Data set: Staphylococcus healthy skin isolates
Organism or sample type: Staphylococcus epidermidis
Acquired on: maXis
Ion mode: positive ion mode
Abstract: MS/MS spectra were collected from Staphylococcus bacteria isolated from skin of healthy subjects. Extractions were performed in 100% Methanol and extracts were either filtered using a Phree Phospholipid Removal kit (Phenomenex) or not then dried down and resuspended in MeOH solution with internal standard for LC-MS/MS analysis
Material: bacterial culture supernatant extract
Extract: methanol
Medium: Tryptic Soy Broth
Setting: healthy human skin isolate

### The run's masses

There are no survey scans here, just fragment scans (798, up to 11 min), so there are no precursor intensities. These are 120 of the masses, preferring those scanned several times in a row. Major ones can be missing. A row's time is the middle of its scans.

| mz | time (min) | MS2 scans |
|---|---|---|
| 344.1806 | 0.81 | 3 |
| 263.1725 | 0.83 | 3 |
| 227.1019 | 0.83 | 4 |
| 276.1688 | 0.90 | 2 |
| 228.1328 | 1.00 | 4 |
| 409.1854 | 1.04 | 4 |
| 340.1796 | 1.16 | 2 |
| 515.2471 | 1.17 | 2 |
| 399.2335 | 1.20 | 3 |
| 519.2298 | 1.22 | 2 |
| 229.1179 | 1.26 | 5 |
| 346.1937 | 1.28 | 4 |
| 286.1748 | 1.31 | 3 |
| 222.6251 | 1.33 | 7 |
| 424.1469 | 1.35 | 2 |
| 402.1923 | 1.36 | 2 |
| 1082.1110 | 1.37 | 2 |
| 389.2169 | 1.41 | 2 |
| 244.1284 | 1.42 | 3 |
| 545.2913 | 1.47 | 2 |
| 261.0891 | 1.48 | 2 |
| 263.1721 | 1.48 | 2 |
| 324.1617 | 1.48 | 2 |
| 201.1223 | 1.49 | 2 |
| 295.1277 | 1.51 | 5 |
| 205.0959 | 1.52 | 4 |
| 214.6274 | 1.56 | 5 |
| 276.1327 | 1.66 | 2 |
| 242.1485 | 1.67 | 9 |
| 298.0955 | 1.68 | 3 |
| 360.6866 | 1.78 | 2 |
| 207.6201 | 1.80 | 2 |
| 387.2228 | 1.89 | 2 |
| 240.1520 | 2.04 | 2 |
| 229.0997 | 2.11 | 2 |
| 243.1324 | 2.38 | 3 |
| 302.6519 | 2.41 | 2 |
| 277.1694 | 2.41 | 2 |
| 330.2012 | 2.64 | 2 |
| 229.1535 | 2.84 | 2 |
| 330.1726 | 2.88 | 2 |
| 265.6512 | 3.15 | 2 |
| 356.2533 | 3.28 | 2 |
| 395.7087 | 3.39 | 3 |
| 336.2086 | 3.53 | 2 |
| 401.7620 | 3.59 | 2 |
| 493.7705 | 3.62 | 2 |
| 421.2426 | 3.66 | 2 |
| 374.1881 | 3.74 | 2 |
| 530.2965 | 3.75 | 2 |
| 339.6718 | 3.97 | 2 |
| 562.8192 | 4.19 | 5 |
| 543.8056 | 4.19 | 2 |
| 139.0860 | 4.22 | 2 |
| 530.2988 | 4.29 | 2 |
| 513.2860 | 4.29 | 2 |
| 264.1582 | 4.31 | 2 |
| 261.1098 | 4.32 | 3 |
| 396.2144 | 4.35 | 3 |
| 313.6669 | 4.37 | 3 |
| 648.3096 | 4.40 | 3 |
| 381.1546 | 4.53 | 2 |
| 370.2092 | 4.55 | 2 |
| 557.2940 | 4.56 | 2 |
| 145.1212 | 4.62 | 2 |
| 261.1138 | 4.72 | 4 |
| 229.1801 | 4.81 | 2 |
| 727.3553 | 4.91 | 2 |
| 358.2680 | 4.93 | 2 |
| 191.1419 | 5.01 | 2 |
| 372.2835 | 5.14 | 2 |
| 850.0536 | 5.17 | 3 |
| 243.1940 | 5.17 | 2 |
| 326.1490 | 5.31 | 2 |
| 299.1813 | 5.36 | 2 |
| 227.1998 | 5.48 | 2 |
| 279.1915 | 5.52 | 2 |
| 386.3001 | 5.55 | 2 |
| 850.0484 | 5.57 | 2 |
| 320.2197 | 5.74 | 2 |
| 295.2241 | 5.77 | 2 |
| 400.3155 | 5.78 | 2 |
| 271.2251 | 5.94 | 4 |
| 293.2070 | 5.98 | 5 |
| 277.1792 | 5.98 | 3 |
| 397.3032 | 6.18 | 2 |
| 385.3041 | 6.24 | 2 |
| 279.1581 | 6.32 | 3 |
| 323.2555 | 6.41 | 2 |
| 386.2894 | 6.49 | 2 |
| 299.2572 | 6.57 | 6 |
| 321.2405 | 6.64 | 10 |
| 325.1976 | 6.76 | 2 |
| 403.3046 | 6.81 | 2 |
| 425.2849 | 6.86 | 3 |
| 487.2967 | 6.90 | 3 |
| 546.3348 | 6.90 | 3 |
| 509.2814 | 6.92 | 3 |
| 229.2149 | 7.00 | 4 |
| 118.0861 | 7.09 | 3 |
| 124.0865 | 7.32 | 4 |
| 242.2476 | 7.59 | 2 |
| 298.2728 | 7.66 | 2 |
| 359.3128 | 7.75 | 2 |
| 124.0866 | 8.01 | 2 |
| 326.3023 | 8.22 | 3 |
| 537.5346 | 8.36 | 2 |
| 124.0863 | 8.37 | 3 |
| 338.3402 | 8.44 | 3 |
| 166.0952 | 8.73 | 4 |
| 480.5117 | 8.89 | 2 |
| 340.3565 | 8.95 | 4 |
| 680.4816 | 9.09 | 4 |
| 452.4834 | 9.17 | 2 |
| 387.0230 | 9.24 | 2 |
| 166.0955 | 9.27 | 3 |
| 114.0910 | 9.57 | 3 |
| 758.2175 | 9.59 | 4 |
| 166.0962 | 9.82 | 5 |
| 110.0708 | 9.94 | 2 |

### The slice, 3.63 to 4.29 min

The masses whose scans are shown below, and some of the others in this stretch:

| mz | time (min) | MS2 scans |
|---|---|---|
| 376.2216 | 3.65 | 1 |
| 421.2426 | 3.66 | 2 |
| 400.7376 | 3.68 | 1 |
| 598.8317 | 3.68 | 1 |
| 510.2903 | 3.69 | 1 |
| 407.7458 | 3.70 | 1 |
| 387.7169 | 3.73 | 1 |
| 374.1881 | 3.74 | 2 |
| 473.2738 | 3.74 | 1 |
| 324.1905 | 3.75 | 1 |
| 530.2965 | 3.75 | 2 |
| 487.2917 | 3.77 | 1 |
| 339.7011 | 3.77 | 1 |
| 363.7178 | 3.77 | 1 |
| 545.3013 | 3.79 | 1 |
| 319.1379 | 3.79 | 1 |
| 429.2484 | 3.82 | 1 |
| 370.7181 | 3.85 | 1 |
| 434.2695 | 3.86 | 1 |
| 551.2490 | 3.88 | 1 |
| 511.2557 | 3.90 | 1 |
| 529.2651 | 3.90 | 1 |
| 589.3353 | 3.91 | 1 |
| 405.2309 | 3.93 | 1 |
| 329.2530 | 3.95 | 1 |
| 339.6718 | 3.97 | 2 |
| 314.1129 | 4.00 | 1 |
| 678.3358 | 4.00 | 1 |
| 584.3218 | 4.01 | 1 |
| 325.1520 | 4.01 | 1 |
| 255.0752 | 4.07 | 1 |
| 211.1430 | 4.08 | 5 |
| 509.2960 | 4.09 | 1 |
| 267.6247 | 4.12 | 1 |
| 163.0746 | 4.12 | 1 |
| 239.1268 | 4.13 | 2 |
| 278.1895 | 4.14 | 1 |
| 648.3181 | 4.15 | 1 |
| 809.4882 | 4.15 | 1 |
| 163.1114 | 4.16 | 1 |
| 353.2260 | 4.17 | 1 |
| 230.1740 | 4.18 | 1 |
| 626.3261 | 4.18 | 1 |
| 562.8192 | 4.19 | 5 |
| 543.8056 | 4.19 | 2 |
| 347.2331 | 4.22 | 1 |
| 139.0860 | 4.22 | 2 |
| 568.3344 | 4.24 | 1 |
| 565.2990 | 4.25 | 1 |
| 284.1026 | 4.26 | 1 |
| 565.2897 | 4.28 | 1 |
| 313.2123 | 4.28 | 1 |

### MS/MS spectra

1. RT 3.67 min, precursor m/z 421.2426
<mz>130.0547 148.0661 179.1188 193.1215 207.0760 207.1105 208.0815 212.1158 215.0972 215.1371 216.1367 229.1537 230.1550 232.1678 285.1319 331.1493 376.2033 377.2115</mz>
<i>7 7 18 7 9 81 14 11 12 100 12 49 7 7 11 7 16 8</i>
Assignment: Likely formula C21H32N4O5 ([M+H]+, ion C21H33N4O5+). A better scan would help confirm this. Estimated probability 0.75.
Annotated peaks: 179.1188: C10H15N2O+; 193.1215: C12H17O2+; 207.0760: C10H11N2O3+; 215.1371: C10H19N2O3+; 216.1367: C14H18NO+; 229.1537: C11H21N2O3+

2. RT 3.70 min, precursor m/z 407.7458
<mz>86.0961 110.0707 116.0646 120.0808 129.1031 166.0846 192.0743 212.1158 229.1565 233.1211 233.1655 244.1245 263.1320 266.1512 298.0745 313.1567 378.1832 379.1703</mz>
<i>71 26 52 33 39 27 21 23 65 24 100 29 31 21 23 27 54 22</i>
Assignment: Low-mass fragments fit 86.0961 C5H12N+. No formula scored well. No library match.

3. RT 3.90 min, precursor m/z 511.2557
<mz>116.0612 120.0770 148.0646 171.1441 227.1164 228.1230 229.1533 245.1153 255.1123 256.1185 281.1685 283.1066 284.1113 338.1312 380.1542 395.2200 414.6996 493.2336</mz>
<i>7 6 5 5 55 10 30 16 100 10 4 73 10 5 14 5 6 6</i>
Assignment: Tentative composition C27H35N4O6+. Estimated probability 0.64.
Annotated peaks: 120.0770: C3H10N3O2+; 227.1164: C14H15N2O+; 228.1230: C11H18NO4+; 229.1533: C11H21N2O3+; 255.1123: C15H15N2O2+; 281.1685: C11H25N2O6+; 338.1312: C15H20N3O6+

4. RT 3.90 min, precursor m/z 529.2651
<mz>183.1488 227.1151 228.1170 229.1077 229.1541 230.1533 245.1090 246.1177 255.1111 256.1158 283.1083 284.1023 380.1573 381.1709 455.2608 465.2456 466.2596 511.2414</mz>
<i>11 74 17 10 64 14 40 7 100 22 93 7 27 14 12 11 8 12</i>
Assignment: Tentative composition C27H37N4O7+. This ion alone may not settle the call. Estimated probability 0.75.
Annotated peaks: 183.1488: C10H19N2O+; 229.1541: C11H21N2O3+; 230.1533: C15H20NO+; 284.1023: C15H14N3O3+; 455.2608: C25H35N4O4+ (C2H2O3 lost); 465.2456: C26H33N4O4+ (CH2O2 + H2O lost)

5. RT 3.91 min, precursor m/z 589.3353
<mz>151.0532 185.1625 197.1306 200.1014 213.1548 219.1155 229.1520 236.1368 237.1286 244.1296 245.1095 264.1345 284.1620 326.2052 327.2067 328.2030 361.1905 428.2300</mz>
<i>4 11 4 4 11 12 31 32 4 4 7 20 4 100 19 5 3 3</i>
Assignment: Likely formula C29H44N6O7 ([M+H]+, ion C29H45N6O7+). Estimated probability 0.82.
Annotated peaks: 151.0532: C12H7+; 200.1014: C8H14N3O3+; 219.1155: C17H15+; 229.1520: C11H21N2O3+; 244.1296: C10H18N3O4+; 264.1345: C13H18N3O3+; 328.2030: C19H26N3O2+

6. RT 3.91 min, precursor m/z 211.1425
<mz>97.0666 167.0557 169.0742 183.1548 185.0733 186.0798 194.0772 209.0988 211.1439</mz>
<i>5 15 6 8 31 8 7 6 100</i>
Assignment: Tentative composition C11H19N2O2+. A better scan would help confirm this.

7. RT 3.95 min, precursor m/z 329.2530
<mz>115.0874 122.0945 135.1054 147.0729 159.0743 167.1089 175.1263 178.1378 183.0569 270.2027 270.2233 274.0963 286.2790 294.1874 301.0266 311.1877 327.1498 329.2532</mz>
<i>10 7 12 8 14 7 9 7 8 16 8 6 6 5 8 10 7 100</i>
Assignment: Tentative composition C16H33N4O3+. A better scan would help confirm this.

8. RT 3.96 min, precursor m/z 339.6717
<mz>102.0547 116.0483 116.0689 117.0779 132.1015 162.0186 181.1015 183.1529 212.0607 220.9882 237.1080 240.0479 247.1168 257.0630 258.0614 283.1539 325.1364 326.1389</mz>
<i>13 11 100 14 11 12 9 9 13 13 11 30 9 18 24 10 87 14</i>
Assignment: Low-mass fragments fit 116.0689 C5H10NO2+, 102.0547 C4H8NO2+. No formula scored well. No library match.

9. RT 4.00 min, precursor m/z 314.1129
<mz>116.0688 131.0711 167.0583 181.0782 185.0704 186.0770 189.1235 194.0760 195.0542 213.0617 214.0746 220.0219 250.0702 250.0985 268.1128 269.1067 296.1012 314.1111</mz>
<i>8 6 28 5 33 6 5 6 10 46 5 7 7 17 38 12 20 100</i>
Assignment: Composition C16H16N3O4+; not identified further. Estimated probability 1.00.
Annotated peaks: 116.0688: C5H10NO2+; 131.0711: C6H11O3+; 185.0704: C11H9N2O+; 186.0770: C8H12NO4+; 195.0542: C12H7N2O+; 250.0985: C15H12N3O+ (CH2O2 + H2O lost); 296.1012: C16H14N3O3+ (H2O lost); 314.1111: C16H16N3O4+ (precursor)

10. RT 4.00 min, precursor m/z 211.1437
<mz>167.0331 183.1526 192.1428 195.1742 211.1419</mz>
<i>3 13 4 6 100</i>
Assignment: Tentative composition C11H19N2O2+.

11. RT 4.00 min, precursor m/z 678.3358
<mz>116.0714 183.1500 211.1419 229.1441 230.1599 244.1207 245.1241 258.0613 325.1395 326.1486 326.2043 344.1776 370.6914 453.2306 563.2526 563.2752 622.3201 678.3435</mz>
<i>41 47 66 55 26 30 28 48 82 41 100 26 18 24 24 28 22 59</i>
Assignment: Low-mass fragments fit 116.0714 C5H10NO2+. No formula scored well. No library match.

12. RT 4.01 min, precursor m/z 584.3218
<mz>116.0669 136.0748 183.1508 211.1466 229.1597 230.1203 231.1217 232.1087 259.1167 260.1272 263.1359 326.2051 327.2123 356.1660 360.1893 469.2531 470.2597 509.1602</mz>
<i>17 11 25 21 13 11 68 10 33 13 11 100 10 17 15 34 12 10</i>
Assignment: Tentative formulas, best first: C30H50NO8S+, score 0.10. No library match.

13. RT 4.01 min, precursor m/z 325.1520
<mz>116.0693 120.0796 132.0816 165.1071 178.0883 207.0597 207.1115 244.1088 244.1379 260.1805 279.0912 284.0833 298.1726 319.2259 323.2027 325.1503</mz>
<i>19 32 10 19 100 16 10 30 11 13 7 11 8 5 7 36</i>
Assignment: Tentative composition C19H21N2O3+. A better scan would help confirm this. Much of the strong signal is not assigned to this ion.

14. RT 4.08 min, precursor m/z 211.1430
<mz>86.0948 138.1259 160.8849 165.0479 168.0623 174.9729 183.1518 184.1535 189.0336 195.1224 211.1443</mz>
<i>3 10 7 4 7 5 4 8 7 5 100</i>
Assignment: Composition C11H19N2O2+; not identified further. A better scan would help confirm this.

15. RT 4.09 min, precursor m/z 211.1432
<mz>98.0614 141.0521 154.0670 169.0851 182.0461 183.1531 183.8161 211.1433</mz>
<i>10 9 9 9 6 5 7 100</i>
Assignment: Tentative composition C11H19N2O2+.

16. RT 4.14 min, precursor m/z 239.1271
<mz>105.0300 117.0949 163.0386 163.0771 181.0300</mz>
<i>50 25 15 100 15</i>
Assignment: Composition C13H19O4+; not identified further. A better scan would help confirm this.

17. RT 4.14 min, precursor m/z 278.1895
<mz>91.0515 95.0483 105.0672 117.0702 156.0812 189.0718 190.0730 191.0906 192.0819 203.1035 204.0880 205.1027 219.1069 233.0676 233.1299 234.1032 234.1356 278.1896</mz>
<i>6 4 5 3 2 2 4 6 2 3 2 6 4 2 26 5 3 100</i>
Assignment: Composition C20H24N+; not identified further.

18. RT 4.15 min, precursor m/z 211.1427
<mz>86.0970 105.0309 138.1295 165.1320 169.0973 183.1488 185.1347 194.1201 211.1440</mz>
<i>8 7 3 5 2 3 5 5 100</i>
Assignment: Likely formula C11H18N2O2 ([M+H]+, ion C11H19N2O2+).

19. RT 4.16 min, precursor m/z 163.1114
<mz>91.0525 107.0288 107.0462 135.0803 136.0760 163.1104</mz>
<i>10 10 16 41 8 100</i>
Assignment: Likely formula C11H14O ([M+H]+, ion C11H15O+). Estimated probability 0.89.
Structure candidates for C11H14O [M+H]+, most likely first: 5,7-dimethyl-3,4-dihydro-2H-chromene, Cc1cc(C)c2c(c1)OCCC2 0.05; 5,8-dimethyl-3,4-dihydro-2H-chromene, Cc1ccc(C)c2c1CCCO2 0.04; CCc1cc(O)cc2c1CCC2 (in silico) 0.03; other 0.88
Annotated peaks: 91.0525: C7H7+ (C4H8O lost); 135.0803: C9H11O+ (C2H4 lost); 163.1104: C11H15O+ (precursor)

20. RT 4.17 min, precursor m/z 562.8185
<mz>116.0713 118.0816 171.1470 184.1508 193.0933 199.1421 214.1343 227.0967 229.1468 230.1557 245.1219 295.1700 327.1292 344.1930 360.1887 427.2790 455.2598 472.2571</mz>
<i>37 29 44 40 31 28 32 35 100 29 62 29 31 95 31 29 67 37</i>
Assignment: Low-mass fragments fit 116.0713 C5H10NO2+. No formula scored well. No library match.

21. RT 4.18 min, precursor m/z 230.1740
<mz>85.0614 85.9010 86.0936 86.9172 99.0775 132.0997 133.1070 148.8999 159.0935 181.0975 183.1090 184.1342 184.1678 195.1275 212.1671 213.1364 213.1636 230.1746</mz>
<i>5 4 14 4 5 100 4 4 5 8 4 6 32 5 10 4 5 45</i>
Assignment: Composition C12H24NO3+; not identified further. A better scan would help confirm this. Much of the strong signal is not assigned to this ion.

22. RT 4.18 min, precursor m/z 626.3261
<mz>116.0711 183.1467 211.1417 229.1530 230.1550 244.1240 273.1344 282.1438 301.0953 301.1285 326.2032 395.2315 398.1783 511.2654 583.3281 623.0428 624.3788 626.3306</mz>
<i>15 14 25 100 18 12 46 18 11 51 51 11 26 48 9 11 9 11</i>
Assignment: Likely formula C31H43N7O7 ([M+H]+, ion C31H44N7O7+). A better scan would help confirm this. Estimated probability 0.87.
Annotated peaks: 116.0711: C5H10NO2+; 229.1530: C11H21N2O3+; 244.1240: C5H18N5O6+; 583.3281: C30H43N6O6+ (HNCO lost); 626.3306: C31H44N7O7+ (precursor)

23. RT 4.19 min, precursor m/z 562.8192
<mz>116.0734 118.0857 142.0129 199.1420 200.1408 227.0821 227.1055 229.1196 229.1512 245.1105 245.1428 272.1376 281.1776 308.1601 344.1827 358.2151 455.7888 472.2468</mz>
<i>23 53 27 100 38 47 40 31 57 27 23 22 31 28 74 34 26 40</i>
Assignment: Low-mass fragments fit 142.0129 C5H4NO4+, 118.0857 C5H12NO2+. No formula scored well. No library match.

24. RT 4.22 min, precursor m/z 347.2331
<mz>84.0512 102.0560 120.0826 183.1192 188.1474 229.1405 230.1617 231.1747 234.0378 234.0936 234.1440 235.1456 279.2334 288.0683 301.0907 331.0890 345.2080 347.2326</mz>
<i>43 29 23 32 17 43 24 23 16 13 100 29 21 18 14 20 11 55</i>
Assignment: Composition C20H31N2O3+; not identified further. A better scan would help confirm this. Much of the strong signal is not assigned to this ion.

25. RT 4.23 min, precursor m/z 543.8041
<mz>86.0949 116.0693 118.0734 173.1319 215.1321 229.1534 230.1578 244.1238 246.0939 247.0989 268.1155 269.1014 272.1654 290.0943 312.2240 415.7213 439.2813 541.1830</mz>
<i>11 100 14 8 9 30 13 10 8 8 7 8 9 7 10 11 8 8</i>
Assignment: Low-mass fragments fit 116.0693 C5H10NO2+, 86.0949 C5H12N+. No formula scored well. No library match.

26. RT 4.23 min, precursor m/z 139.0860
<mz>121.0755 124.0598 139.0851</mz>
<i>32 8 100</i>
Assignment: Composition C7H11N2O+; not identified further. A better scan would help confirm this. Estimated probability 0.95.
Annotated peaks: 121.0755: C7H9N2+ (H2O lost); 139.0851: C7H11N2O+ (precursor)

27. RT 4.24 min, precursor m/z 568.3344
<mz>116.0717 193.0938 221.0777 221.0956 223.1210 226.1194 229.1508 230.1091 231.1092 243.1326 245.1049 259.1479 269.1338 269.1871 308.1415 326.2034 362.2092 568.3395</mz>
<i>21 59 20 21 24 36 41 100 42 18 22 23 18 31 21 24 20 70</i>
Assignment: Low-mass fragments fit 116.0717 C5H10NO2+. No formula scored well. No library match.

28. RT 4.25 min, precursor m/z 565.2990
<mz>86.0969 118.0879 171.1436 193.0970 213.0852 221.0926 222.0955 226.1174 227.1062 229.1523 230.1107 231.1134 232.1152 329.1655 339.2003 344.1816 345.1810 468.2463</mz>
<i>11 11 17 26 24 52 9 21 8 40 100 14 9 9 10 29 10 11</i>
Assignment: Low-mass fragments fit 118.0879 C5H12NO2+, 86.0969 C5H12N+. No formula scored well. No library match.

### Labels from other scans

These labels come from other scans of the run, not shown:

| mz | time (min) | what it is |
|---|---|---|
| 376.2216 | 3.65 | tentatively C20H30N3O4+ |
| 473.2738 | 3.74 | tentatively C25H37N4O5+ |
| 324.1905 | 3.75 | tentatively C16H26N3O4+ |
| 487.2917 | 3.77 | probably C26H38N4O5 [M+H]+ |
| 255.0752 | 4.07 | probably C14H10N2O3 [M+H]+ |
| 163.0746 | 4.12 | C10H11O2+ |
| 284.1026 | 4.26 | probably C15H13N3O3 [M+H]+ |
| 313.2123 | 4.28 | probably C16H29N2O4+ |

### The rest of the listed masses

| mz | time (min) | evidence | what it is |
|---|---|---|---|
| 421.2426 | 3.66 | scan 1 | probably C21H32N4O5 [M+H]+ |
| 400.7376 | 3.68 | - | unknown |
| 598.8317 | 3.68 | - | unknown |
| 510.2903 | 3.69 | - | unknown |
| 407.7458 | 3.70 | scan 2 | unknown |
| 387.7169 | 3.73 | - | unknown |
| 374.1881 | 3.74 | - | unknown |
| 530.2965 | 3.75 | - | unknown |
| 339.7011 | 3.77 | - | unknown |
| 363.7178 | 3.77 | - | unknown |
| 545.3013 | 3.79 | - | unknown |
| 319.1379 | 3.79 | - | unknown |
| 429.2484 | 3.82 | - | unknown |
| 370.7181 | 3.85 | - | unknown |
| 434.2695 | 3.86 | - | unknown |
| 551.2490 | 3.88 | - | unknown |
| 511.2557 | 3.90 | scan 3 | tentatively C27H35N4O6+ |
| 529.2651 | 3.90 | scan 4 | tentatively C27H37N4O7+ |
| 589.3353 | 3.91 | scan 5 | probably C29H44N6O7 [M+H]+ |
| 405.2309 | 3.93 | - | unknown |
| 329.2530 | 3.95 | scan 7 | tentatively C16H33N4O3+ |
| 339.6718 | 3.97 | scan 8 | unknown |
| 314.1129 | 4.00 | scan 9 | C16H16N3O4+ |
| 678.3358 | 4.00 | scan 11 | unknown |
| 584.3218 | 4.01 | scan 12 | unknown |
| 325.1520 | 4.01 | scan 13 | tentatively C19H21N2O3+ (the spectrum may be mixed) |
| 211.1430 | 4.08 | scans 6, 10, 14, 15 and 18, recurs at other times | probably C11H18N2O2 [M+H]+ (perhaps background, or a peak's tail) |
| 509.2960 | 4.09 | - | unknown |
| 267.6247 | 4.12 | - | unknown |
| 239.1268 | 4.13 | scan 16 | probably C13H19O4+ |
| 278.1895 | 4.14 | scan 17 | probably C20H24N+ |
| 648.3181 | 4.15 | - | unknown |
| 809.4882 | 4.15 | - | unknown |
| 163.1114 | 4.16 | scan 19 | probably C11H14O [M+H]+ |
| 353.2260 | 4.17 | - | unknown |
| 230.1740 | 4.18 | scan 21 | probably C12H24NO3+ (the spectrum may be mixed) |
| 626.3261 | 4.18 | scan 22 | probably C31H43N7O7 [M+H]+ |
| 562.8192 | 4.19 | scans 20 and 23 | unknown |
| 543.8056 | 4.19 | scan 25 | unknown |
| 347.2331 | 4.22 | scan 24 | probably C20H31N2O3+ (the spectrum may be mixed) |
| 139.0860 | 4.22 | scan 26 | probably C7H11N2O+ |
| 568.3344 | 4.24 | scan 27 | unknown |
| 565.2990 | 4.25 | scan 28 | unknown |
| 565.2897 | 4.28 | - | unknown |